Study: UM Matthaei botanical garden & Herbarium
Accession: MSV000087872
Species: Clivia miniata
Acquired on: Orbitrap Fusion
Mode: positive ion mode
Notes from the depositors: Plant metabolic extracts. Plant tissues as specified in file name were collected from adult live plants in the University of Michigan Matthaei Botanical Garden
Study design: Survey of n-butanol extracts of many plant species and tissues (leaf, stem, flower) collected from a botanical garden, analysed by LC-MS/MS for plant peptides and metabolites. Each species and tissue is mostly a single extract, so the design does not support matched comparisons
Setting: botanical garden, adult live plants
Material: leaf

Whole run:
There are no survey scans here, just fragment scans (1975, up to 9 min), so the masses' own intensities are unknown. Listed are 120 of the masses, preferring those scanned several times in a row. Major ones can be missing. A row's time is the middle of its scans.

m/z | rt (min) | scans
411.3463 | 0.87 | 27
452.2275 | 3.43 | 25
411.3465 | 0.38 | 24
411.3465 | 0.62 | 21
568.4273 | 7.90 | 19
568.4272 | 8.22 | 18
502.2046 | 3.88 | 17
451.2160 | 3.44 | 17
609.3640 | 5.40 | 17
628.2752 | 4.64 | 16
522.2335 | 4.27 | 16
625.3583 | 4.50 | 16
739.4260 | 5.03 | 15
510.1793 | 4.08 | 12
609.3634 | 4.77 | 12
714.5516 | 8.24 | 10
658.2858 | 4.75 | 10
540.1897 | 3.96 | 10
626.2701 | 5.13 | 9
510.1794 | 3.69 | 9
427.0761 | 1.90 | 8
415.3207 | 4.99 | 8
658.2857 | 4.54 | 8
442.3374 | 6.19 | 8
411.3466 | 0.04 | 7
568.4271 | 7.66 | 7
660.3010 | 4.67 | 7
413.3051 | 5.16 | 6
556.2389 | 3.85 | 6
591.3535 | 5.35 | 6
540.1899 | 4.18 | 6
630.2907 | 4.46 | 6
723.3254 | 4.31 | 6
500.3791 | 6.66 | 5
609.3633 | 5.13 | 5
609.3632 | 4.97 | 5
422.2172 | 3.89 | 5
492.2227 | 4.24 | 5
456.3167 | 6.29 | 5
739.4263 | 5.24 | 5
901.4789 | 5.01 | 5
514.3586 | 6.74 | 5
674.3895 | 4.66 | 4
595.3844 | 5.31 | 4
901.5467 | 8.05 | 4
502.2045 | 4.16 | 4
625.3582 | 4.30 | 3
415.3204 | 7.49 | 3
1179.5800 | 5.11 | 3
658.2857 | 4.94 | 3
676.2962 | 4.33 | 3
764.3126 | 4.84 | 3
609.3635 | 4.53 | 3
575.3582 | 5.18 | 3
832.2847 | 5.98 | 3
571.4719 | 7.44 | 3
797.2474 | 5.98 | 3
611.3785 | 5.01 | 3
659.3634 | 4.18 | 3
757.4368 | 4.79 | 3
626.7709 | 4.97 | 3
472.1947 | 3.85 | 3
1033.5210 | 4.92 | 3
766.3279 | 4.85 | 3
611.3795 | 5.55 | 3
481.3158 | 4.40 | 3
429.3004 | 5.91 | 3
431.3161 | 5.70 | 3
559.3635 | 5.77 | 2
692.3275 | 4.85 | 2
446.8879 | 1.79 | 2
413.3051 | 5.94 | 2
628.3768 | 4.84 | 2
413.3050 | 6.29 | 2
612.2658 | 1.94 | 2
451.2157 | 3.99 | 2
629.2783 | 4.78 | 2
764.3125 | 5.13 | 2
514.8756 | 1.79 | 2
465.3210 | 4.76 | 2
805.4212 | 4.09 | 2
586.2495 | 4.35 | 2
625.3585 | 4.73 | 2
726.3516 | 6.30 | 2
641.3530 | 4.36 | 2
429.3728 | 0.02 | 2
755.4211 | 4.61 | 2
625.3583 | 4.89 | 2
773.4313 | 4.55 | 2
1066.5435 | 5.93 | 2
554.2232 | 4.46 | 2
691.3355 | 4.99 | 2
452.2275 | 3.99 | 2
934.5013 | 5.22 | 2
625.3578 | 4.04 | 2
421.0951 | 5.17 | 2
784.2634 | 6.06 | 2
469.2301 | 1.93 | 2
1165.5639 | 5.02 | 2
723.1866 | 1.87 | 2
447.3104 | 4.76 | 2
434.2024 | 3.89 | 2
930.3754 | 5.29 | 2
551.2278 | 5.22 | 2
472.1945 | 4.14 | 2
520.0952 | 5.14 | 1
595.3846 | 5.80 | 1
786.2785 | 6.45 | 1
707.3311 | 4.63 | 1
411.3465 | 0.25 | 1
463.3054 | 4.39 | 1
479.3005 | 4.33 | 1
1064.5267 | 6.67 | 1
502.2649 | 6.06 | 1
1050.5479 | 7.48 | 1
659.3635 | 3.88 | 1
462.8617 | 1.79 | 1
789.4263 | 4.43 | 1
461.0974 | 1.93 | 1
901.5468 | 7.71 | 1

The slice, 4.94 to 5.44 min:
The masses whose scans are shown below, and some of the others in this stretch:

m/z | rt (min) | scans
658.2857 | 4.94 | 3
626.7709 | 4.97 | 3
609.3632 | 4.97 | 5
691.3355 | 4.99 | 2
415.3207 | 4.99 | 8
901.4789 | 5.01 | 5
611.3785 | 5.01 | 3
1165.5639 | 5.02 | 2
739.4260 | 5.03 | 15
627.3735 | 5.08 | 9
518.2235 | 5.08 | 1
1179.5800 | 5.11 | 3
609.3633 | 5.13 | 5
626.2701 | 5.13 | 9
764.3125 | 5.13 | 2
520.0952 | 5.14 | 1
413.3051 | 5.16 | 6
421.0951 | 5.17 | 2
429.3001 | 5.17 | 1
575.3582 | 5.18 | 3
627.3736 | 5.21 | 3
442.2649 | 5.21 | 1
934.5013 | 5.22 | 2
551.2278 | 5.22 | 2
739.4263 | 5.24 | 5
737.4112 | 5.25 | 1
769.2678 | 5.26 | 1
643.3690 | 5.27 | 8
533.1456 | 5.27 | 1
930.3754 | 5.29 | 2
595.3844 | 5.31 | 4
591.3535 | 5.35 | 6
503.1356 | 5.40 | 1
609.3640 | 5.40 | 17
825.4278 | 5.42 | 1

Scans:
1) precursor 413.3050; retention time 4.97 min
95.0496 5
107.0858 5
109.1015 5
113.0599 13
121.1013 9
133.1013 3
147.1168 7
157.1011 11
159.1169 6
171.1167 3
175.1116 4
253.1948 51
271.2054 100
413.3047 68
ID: The ion is C27H41O3+. Likely class: Steroids and steroid derivatives.
Peak formulas, by exact mass:
m/z 413.3047 C27H41O3+ precursor
m/z 271.2054 C19H27O+ loss of C8H14O2
m/z 253.1948 C19H25+ loss of C8H16O3
m/z 175.1116 C12H15O+
m/z 159.1169 C12H15+
m/z 157.1011 C12H13+
m/z 147.1168 C11H15+
m/z 121.1013 C9H13+
m/z 113.0599 C6H9O2+
m/z 109.1015 C8H13+
m/z 107.0858 C8H11+
m/z 95.0496 C6H7O+

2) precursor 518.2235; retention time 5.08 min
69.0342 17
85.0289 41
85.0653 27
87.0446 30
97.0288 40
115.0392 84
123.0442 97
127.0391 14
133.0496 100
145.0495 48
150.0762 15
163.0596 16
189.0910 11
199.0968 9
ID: Ion C23H36NO12+, likely [M+NH4]+ of C23H32O12; structure open.
Peak formulas, by exact mass:
m/z 199.0968 C10H15O4+
m/z 189.0910 C12H13O2+
m/z 163.0596 C6H11O5+
m/z 150.0762 C5H12NO4+
m/z 145.0495 C6H9O4+
m/z 133.0496 C5H9O4+
m/z 127.0391 C6H7O3+
m/z 123.0442 C7H7O2+
m/z 115.0392 C5H7O3+
m/z 97.0288 C5H5O2+
m/z 87.0446 C4H7O2+
m/z 85.0653 C5H9O+
m/z 85.0289 C4H5O2+
m/z 69.0342 C4H5O+

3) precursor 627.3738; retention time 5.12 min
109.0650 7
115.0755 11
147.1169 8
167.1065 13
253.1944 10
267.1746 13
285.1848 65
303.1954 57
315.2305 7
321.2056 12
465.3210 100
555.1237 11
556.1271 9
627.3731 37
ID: Ion C33H55O11+, likely [M+H]+ of C33H54O11; structure open. Likely class: Steroids and steroid derivatives.
Peak formulas, by exact mass:
m/z 627.3731 C33H55O11+ precursor
m/z 465.3210 C27H45O6+ loss of C6H10O5
m/z 321.2056 C19H29O4+
m/z 315.2305 C21H31O2+
m/z 303.1954 C19H27O3+
m/z 285.1848 C19H25O2+
m/z 267.1746 C19H23O+
m/z 253.1944 C19H25+
m/z 167.1065 C10H15O2+
m/z 147.1169 C11H15+
m/z 115.0755 C6H11O2+
m/z 109.0650 C7H9O+

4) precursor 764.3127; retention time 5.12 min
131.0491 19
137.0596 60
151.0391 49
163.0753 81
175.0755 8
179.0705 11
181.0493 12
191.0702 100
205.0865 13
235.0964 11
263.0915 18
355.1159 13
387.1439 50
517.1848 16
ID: Ion C37H50NO16+, likely [M+NH4]+ of C37H46O16; structure open.
Peak formulas, by exact mass:
m/z 387.1439 C21H23O7+
m/z 263.0915 C14H15O5+
m/z 235.0964 C13H15O4+
m/z 205.0865 C12H13O3+
m/z 191.0702 C11H11O3+
m/z 181.0493 C9H9O4+
m/z 179.0705 C10H11O3+
m/z 175.0755 C11H11O2+
m/z 163.0753 C10H11O2+
m/z 151.0391 C8H7O3+
m/z 137.0596 C8H9O2+
m/z 131.0491 C9H7O+

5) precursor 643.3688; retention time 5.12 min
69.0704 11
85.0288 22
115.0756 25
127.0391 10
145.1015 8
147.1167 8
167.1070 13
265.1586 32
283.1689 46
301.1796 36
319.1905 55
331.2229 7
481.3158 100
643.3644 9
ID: Ion C33H55O12+, likely [M+H]+ of C33H54O12; structure open.
Peak formulas, by exact mass:
m/z 643.3644 C33H55O12+ precursor
m/z 481.3158 C27H45O7+ loss of C6H10O5
m/z 319.1905 C19H27O4+
m/z 301.1796 C19H25O3+
m/z 283.1689 C19H23O2+
m/z 265.1586 C19H21O+
m/z 167.1070 C10H15O2+
m/z 147.1167 C11H15+
m/z 145.1015 C11H13+
m/z 127.0391 C6H7O3+
m/z 115.0756 C6H11O2+
m/z 85.0288 C4H5O2+
m/z 69.0704 C5H9+

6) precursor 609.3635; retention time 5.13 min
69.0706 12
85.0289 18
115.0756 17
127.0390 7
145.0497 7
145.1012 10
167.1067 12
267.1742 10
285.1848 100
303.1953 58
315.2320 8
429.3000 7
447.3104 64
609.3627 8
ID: Ion C33H53O10+, likely [M+H]+ of C33H52O10; structure open.
Peak formulas, by exact mass:
m/z 609.3627 C33H53O10+ precursor
m/z 447.3104 C27H43O5+ loss of C6H10O5
m/z 429.3000 C27H41O4+ loss of C6H12O6
m/z 315.2320 C21H31O2+
m/z 303.1953 C19H27O3+
m/z 285.1848 C19H25O2+
m/z 267.1742 C19H23O+
m/z 167.1067 C10H15O2+
m/z 145.1012 C11H13+
m/z 145.0497 C6H9O4+
m/z 127.0390 C6H7O3+
m/z 115.0756 C6H11O2+
m/z 85.0289 C4H5O2+
m/z 69.0706 C5H9+

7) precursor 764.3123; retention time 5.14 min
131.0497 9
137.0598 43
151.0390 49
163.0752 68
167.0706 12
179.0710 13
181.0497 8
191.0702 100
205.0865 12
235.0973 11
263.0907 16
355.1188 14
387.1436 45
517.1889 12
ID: Ion C37H50NO16+, likely [M+NH4]+ of C37H46O16; structure open.
Peak formulas, by exact mass:
m/z 387.1436 C21H23O7+
m/z 355.1188 C20H19O6+
m/z 263.0907 C14H15O5+
m/z 235.0973 C13H15O4+
m/z 205.0865 C12H13O3+
m/z 191.0702 C11H11O3+
m/z 181.0497 C9H9O4+
m/z 179.0710 C10H11O3+
m/z 167.0706 C9H11O3+
m/z 163.0752 C10H11O2+
m/z 151.0390 C8H7O3+
m/z 137.0598 C8H9O2+
m/z 131.0497 C9H7O+

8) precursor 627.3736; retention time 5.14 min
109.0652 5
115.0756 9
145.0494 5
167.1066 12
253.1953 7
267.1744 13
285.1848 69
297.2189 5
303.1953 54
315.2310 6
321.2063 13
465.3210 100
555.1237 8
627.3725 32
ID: Ion C33H55O11+, likely [M+H]+ of C33H54O11; structure open. Likely class: Steroids and steroid derivatives.
Peak formulas, by exact mass:
m/z 627.3725 C33H55O11+ precursor
m/z 465.3210 C27H45O6+ loss of C6H10O5
m/z 321.2063 C19H29O4+
m/z 315.2310 C21H31O2+
m/z 303.1953 C19H27O3+
m/z 285.1848 C19H25O2+
m/z 267.1744 C19H23O+
m/z 253.1953 C19H25+
m/z 167.1066 C10H15O2+
m/z 145.0494 C6H9O4+
m/z 115.0756 C6H11O2+
m/z 109.0652 C7H9O+

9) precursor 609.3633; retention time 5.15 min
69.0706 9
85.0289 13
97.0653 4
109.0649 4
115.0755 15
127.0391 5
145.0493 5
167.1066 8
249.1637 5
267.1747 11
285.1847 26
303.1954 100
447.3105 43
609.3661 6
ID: Ion C33H53O10+, likely [M+H]+ of C33H52O10; structure open.
Peak formulas, by exact mass:
m/z 609.3661 C33H53O10+ precursor
m/z 447.3105 C27H43O5+ loss of C6H10O5
m/z 303.1954 C19H27O3+
m/z 285.1847 C19H25O2+
m/z 267.1747 C19H23O+
m/z 249.1637 C19H21+
m/z 167.1066 C10H15O2+
m/z 145.0493 C6H9O4+
m/z 127.0391 C6H7O3+
m/z 115.0755 C6H11O2+
m/z 109.0649 C7H9O+
m/z 97.0653 C6H9O+
m/z 85.0289 C4H5O2+
m/z 69.0706 C5H9+

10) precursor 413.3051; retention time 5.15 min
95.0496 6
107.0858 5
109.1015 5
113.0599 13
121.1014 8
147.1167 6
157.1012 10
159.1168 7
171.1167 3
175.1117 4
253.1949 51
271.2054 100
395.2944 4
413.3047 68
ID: The ion is C27H41O3+.
Peak formulas, by exact mass:
m/z 413.3047 C27H41O3+ precursor
m/z 271.2054 C19H27O+ loss of C8H14O2
m/z 253.1949 C19H25+ loss of C8H16O3
m/z 175.1117 C12H15O+
m/z 159.1168 C12H15+
m/z 157.1012 C12H13+
m/z 147.1167 C11H15+
m/z 121.1014 C9H13+
m/z 113.0599 C6H9O2+
m/z 109.1015 C8H13+
m/z 107.0858 C8H11+
m/z 95.0496 C6H7O+

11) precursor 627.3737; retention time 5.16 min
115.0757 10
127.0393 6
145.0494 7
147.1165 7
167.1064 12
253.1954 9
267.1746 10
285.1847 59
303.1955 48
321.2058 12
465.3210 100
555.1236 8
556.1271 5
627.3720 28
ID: Ion C33H55O11+, likely [M+H]+ of C33H54O11; structure open.
Peak formulas, by exact mass:
m/z 627.3720 C33H55O11+ precursor
m/z 465.3210 C27H45O6+ loss of C6H10O5
m/z 321.2058 C19H29O4+
m/z 303.1955 C19H27O3+
m/z 285.1847 C19H25O2+
m/z 267.1746 C19H23O+
m/z 253.1954 C19H25+
m/z 167.1064 C10H15O2+
m/z 147.1165 C11H15+
m/z 145.0494 C6H9O4+
m/z 127.0393 C6H7O3+
m/z 115.0757 C6H11O2+

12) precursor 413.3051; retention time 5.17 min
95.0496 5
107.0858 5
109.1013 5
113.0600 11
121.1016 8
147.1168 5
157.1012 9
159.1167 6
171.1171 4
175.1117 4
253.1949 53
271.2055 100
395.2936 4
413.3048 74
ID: The ion is C27H41O3+.
Peak formulas, by exact mass:
m/z 413.3048 C27H41O3+ precursor
m/z 395.2936 C27H39O2+ loss of H2O
m/z 271.2055 C19H27O+ loss of C8H14O2
m/z 253.1949 C19H25+ loss of C8H16O3
m/z 175.1117 C12H15O+
m/z 159.1167 C12H15+
m/z 157.1012 C12H13+
m/z 147.1168 C11H15+
m/z 121.1016 C9H13+
m/z 113.0600 C6H9O2+
m/z 109.1013 C8H13+
m/z 107.0858 C8H11+
m/z 95.0496 C6H7O+

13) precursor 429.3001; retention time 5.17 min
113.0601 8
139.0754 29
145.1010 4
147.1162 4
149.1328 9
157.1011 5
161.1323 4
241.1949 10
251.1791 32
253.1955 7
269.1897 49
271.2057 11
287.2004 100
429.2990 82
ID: The ion is C27H41O4+.
Peak formulas, by exact mass:
m/z 429.2990 C27H41O4+ precursor
m/z 287.2004 C19H27O2+ loss of C8H14O2
m/z 271.2057 C19H27O+ loss of C8H14O3
m/z 269.1897 C19H25O+ loss of C8H16O3
m/z 253.1955 C19H25+ loss of C8H16O4
m/z 251.1791 C19H23+ loss of C8H18O4
m/z 241.1949 C18H25+ loss of C9H16O4
m/z 161.1323 C12H17+
m/z 157.1011 C12H13+
m/z 149.1328 C11H17+
m/z 147.1162 C11H15+
m/z 145.1010 C11H13+
m/z 139.0754 C8H11O2+
m/z 113.0601 C6H9O2+

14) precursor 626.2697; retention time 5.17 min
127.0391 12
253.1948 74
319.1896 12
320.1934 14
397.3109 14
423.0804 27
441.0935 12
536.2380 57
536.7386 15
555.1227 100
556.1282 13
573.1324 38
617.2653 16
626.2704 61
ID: Small ions: 127.0391 C6H7O3+.

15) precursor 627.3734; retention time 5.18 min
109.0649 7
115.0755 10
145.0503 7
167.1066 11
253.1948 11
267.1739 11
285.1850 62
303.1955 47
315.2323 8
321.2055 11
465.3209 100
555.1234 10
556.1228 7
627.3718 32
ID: Ion C33H55O11+, likely [M+H]+ of C33H54O11; structure open.
Peak formulas, by exact mass:
m/z 627.3718 C33H55O11+ precursor
m/z 465.3209 C27H45O6+ loss of C6H10O5
m/z 321.2055 C19H29O4+
m/z 315.2323 C21H31O2+
m/z 303.1955 C19H27O3+
m/z 285.1850 C19H25O2+
m/z 267.1739 C19H23O+
m/z 253.1948 C19H25+
m/z 167.1066 C10H15O2+
m/z 145.0503 C6H9O4+
m/z 115.0755 C6H11O2+
m/z 109.0649 C7H9O+

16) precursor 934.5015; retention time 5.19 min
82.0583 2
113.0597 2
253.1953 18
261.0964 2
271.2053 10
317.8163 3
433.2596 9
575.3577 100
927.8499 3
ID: Ion C45H76NO19+, likely [M+NH4]+ of C45H72O19; structure open.
Peak formulas, by exact mass:
m/z 575.3577 C33H51O8+
m/z 433.2596 C25H37O6+
m/z 271.2053 C19H27O+
m/z 253.1953 C19H25+

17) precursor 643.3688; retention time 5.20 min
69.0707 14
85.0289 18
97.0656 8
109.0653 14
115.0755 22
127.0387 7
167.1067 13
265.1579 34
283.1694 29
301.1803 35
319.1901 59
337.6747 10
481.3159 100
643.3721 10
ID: Ion C33H55O12+, likely [M+H]+ of C33H54O12; structure open. Likely class: Steroids and steroid derivatives.
Peak formulas, by exact mass:
m/z 643.3721 C33H55O12+ precursor
m/z 481.3159 C27H45O7+ loss of C6H10O5
m/z 319.1901 C19H27O4+
m/z 301.1803 C19H25O3+
m/z 283.1694 C19H23O2+
m/z 265.1579 C19H21O+
m/z 167.1067 C10H15O2+
m/z 127.0387 C6H7O3+
m/z 115.0755 C6H11O2+
m/z 109.0653 C7H9O+
m/z 97.0656 C6H9O+
m/z 85.0289 C4H5O2+
m/z 69.0707 C5H9+

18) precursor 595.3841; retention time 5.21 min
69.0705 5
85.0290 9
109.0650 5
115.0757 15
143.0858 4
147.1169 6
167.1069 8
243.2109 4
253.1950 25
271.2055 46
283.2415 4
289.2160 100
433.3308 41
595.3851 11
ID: Ion C33H55O9+, likely [M+H]+ of C33H54O9; structure open.
Peak formulas, by exact mass:
m/z 595.3851 C33H55O9+ precursor
m/z 433.3308 C27H45O4+ loss of C6H10O5
m/z 289.2160 C19H29O2+
m/z 271.2055 C19H27O+
m/z 253.1950 C19H25+
m/z 167.1069 C10H15O2+
m/z 147.1169 C11H15+
m/z 143.0858 C11H11+
m/z 115.0757 C6H11O2+
m/z 109.0650 C7H9O+
m/z 85.0290 C4H5O2+
m/z 69.0705 C5H9+

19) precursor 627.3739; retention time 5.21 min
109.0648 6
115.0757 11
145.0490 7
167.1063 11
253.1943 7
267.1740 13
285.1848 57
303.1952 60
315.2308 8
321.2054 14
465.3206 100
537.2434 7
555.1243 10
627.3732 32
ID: Ion C33H55O11+, likely [M+H]+ of C33H54O11; structure open. Likely class: Steroids and steroid derivatives.
Peak formulas, by exact mass:
m/z 627.3732 C33H55O11+ precursor
m/z 465.3206 C27H45O6+ loss of C6H10O5
m/z 321.2054 C19H29O4+
m/z 315.2308 C21H31O2+
m/z 303.1952 C19H27O3+
m/z 285.1848 C19H25O2+
m/z 267.1740 C19H23O+
m/z 253.1943 C19H25+
m/z 167.1063 C10H15O2+
m/z 145.0490 C6H9O4+
m/z 115.0757 C6H11O2+
m/z 109.0648 C7H9O+

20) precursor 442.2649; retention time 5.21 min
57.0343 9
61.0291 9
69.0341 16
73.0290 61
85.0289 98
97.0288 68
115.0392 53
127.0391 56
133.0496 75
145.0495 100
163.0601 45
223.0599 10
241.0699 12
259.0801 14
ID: [M+NH4]+, C19H36O10, CCCCCCCCOC1OC(COC2OCC(O)C(O)C2O)C(O)C(O)C1O, 2-octoxy-6-[[(2S,3R,4S,5R)-3,4,5-trihydroxyoxan-2-yl]oxymethyl]oxane-3,4,5-triol [level 2] Regioisomers cannot be ruled out by MS2.
Peak formulas, by exact mass:
m/z 241.0699 C11H13O6+
m/z 223.0599 C11H11O5+
m/z 163.0601 C6H11O5+
m/z 145.0495 C6H9O4+
m/z 133.0496 C5H9O4+
m/z 127.0391 C6H7O3+
m/z 115.0392 C5H7O3+
m/z 97.0288 C5H5O2+
m/z 85.0289 C4H5O2+
m/z 73.0290 C3H5O2+
m/z 69.0341 C4H5O+
m/z 61.0291 C2H5O2+
m/z 57.0343 C3H5O+

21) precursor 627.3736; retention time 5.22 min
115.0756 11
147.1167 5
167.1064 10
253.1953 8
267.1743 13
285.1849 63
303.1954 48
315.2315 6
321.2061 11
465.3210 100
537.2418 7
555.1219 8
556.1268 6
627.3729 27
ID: Ion C33H55O11+, likely [M+H]+ of C33H54O11; structure open.
Peak formulas, by exact mass:
m/z 627.3729 C33H55O11+ precursor
m/z 465.3210 C27H45O6+ loss of C6H10O5
m/z 321.2061 C19H29O4+
m/z 315.2315 C21H31O2+
m/z 303.1954 C19H27O3+
m/z 285.1849 C19H25O2+
m/z 267.1743 C19H23O+
m/z 253.1953 C19H25+
m/z 167.1064 C10H15O2+
m/z 147.1167 C11H15+
m/z 115.0756 C6H11O2+

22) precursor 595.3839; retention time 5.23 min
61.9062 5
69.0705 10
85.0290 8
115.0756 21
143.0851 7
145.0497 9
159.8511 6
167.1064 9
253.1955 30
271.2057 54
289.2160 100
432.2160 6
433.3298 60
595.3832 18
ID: Ion C33H55O9+, likely [M+H]+ of C33H54O9; structure open. Likely class: Steroids and steroid derivatives.
Peak formulas, by exact mass:
m/z 595.3832 C33H55O9+ precursor
m/z 433.3298 C27H45O4+ loss of C6H10O5
m/z 289.2160 C19H29O2+
m/z 271.2057 C19H27O+
m/z 253.1955 C19H25+
m/z 167.1064 C10H15O2+
m/z 145.0497 C6H9O4+
m/z 143.0851 C11H11+
m/z 115.0756 C6H11O2+
m/z 85.0290 C4H5O2+
m/z 69.0705 C5H9+

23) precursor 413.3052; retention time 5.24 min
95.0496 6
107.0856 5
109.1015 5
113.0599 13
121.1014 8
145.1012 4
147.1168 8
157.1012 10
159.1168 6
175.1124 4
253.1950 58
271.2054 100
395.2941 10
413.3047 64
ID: The ion is C27H41O3+.
Peak formulas, by exact mass:
m/z 413.3047 C27H41O3+ precursor
m/z 395.2941 C27H39O2+ loss of H2O
m/z 271.2054 C19H27O+ loss of C8H14O2
m/z 253.1950 C19H25+ loss of C8H16O3
m/z 159.1168 C12H15+
m/z 157.1012 C12H13+
m/z 147.1168 C11H15+
m/z 121.1014 C9H13+
m/z 113.0599 C6H9O2+
m/z 109.1015 C8H13+
m/z 107.0856 C8H11+
m/z 95.0496 C6H7O+

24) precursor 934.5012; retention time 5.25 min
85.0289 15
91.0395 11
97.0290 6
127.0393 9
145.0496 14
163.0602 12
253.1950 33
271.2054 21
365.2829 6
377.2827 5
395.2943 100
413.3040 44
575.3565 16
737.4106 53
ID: Ion C45H76NO19+, likely [M+NH4]+ of C45H72O19; structure open.
Peak formulas, by exact mass:
m/z 737.4106 C39H61O13+ loss of C6H15NO6
m/z 575.3565 C33H51O8+
m/z 413.3040 C27H41O3+
m/z 395.2943 C27H39O2+
m/z 377.2827 C27H37O+
m/z 365.2829 C26H37O+
m/z 271.2054 C19H27O+
m/z 253.1950 C19H25+
m/z 163.0602 C6H11O5+
m/z 145.0496 C6H9O4+
m/z 127.0393 C6H7O3+
m/z 97.0290 C5H5O2+
m/z 91.0395 C3H7O3+
m/z 85.0289 C4H5O2+
Chance of each structure for C45H72O19 [M+NH4]+:
C=C(CCC1=C(C)C2C(CC3C4CCC5CC(OC6OC(CO)C(O)C(O)C6OC6OC(CO)C(O)C(O)C6O)CCC5(C)C4CC(O)C32C)O1)COC1OC(CO)C(O)C(O)C1O: 7%
C=C(CCC1=C(C)C2C(CC3C4CCC5CC(OC6OC(CO)C(O)C(O)C6OC6OC(CO)C(O)C(O)C6O)C(O)CC5(C)C4CCC32C)O1)COC1OC(CO)C(O)C(O)C1O: 5%
C=C(CCC1(O)OC2CC3C4CC=C5CC(OC6OC(CO)C(O)C(O)C6OC6OC(CO)C(O)C(O)C6O)CCC5(C)C4CCC3(C)C2C1C)COC1OC(CO)C(O)C(O)C1O (in silico): 5%
CC1CCC2(OC1)OC1CC3C4CC=C5CC(OC6OC(CO)C(OC7OC(CO)C(O)C(O)C7OC7OC(CO)C(O)C(O)C7O)C(O)C6O)CCC5(C)C4CCC3(C)C1(O)C2C: 4%
none of these: 79%

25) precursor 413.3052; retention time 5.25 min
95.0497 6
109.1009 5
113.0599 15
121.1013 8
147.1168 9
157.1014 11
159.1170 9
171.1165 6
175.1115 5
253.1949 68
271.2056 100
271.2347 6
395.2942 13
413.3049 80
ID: The ion is C27H41O3+. Likely class: Steroids and steroid derivatives.
Peak formulas, by exact mass:
m/z 413.3049 C27H41O3+ precursor
m/z 395.2942 C27H39O2+ loss of H2O
m/z 271.2056 C19H27O+ loss of C8H14O2
m/z 253.1949 C19H25+ loss of C8H16O3
m/z 175.1115 C12H15O+
m/z 171.1165 C13H15+
m/z 159.1170 C12H15+
m/z 157.1014 C12H13+
m/z 147.1168 C11H15+
m/z 121.1013 C9H13+
m/z 113.0599 C6H9O2+
m/z 109.1009 C8H13+
m/z 95.0497 C6H7O+

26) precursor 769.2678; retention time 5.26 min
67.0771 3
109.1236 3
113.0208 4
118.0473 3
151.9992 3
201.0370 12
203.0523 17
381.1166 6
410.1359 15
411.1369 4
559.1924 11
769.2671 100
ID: Ion C37H46NaO16+, likely [M+Na]+ of C37H46O16; structure open. Likely class: Lignan glycosides.
Peak formulas, by exact mass:
m/z 769.2671 C37H46NaO16+ precursor
m/z 559.1924 C30H32NaO9+
m/z 203.0523 C6H12NaO6+
m/z 201.0370 C6H10NaO6+
m/z 113.0208 C3H6NaO3+

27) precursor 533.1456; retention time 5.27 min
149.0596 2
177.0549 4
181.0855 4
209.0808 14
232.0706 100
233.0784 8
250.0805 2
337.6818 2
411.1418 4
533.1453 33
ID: Ranked ion formulas (unconfirmed): C24H30NaO10S+, score 0.10.

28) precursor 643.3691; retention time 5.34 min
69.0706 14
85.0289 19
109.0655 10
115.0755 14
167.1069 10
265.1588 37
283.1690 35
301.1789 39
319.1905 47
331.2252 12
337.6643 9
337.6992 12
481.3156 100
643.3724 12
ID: Ion C33H55O12+, likely [M+H]+ of C33H54O12; structure open.
Peak formulas, by exact mass:
m/z 643.3724 C33H55O12+ precursor
m/z 481.3156 C27H45O7+ loss of C6H10O5
m/z 319.1905 C19H27O4+
m/z 301.1789 C19H25O3+
m/z 283.1690 C19H23O2+
m/z 265.1588 C19H21O+
m/z 167.1069 C10H15O2+
m/z 115.0755 C6H11O2+
m/z 109.0655 C7H9O+
m/z 85.0289 C4H5O2+
m/z 69.0706 C5H9+

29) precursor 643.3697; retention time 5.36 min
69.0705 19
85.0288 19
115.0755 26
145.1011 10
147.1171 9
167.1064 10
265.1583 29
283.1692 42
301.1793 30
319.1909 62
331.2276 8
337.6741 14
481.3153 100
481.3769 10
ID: Ion C33H55O12+, likely [M+H]+ of C33H54O12; structure open.
Peak formulas, by exact mass:
m/z 481.3153 C27H45O7+ loss of C6H10O5
m/z 331.2276 C21H31O3+
m/z 319.1909 C19H27O4+
m/z 301.1793 C19H25O3+
m/z 283.1692 C19H23O2+
m/z 265.1583 C19H21O+
m/z 167.1064 C10H15O2+
m/z 147.1171 C11H15+
m/z 145.1011 C11H13+
m/z 115.0755 C6H11O2+
m/z 85.0288 C4H5O2+
m/z 69.0705 C5H9+

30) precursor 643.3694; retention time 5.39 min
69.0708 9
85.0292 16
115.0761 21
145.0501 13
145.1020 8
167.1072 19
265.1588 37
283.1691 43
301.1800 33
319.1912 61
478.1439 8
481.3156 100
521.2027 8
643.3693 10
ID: Ion C33H55O12+, likely [M+H]+ of C33H54O12; structure open.
Peak formulas, by exact mass:
m/z 643.3693 C33H55O12+ precursor
m/z 481.3156 C27H45O7+ loss of C6H10O5
m/z 319.1912 C19H27O4+
m/z 301.1800 C19H25O3+
m/z 283.1691 C19H23O2+
m/z 265.1588 C19H21O+
m/z 167.1072 C10H15O2+
m/z 145.1020 C11H13+
m/z 145.0501 C6H9O4+
m/z 115.0761 C6H11O2+
m/z 85.0292 C4H5O2+
m/z 69.0708 C5H9+

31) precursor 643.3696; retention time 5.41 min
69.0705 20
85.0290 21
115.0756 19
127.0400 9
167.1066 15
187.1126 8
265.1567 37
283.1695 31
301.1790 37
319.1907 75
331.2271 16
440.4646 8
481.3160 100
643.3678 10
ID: Ion C33H55O12+, likely [M+H]+ of C33H54O12; structure open.
Peak formulas, by exact mass:
m/z 643.3678 C33H55O12+ precursor
m/z 481.3160 C27H45O7+ loss of C6H10O5
m/z 331.2271 C21H31O3+
m/z 319.1907 C19H27O4+
m/z 301.1790 C19H25O3+
m/z 283.1695 C19H23O2+
m/z 187.1126 C13H15O+
m/z 167.1066 C10H15O2+
m/z 127.0400 C6H7O3+
m/z 115.0756 C6H11O2+
m/z 85.0290 C4H5O2+
m/z 69.0705 C5H9+

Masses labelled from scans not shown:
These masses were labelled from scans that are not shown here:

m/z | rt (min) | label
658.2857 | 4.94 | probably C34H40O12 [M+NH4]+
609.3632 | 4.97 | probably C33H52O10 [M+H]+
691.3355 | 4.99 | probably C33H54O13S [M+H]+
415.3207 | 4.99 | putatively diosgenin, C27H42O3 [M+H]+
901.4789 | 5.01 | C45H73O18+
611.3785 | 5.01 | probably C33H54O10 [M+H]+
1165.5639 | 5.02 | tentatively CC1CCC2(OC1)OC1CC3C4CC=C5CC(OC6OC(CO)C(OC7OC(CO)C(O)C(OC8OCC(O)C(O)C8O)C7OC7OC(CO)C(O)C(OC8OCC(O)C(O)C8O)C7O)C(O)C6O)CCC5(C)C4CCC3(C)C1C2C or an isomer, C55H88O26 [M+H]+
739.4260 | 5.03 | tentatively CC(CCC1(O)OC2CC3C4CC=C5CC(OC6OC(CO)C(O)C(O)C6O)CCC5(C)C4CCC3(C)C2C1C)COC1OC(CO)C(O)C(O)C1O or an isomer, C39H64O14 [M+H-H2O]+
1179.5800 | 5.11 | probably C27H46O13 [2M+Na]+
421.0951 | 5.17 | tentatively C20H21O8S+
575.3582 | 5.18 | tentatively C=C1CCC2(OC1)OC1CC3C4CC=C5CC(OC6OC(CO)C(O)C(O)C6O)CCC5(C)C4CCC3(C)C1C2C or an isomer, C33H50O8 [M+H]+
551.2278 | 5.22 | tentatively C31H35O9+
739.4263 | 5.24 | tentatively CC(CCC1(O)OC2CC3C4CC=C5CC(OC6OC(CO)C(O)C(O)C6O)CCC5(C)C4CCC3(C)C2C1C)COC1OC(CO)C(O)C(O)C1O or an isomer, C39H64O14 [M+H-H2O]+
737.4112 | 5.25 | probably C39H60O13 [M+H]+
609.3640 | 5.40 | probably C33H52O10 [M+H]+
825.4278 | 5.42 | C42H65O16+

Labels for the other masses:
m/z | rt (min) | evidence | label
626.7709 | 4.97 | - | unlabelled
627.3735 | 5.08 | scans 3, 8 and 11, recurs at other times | probably C33H54O11 [M+H]+ (perhaps background, or a peak's tail)
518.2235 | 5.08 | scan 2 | probably C23H32O12 [M+NH4]+
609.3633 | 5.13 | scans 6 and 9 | probably C33H52O10 [M+H]+
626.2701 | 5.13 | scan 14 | unlabelled
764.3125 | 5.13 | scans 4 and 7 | probably C37H46O16 [M+NH4]+
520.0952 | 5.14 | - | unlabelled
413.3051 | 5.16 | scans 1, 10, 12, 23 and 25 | C27H41O3+
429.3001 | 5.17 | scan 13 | C27H41O4+
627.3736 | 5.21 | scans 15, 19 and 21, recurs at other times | probably C33H54O11 [M+H]+ (perhaps background, or a peak's tail)
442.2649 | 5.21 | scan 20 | putatively 2-octoxy-6-[[(2S,3R,4S,5R)-3,4,5-trihydroxyoxan-2-yl]oxymethyl]oxane-3,4,5-triol or an isomer, C19H36O10 [M+NH4]+
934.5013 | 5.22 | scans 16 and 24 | probably C45H72O19 [M+NH4]+
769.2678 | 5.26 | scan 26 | probably C37H46O16 [M+Na]+
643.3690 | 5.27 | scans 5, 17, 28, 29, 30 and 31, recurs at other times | probably C33H54O12 [M+H]+ (perhaps background, or a peak's tail)
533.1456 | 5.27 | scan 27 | unlabelled
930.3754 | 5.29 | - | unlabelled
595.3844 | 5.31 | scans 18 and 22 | probably C33H54O9 [M+H]+
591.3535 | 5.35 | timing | probably [M+H-H2O]+ of the molecule that gives 609.3640 (C33H52O10)
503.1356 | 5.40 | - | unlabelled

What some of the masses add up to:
- At 5.40 min, 2 masses probably come from one molecule, C33H52O10: 609.3640 [M+H]+ and 591.3535 [M+H-H2O]+.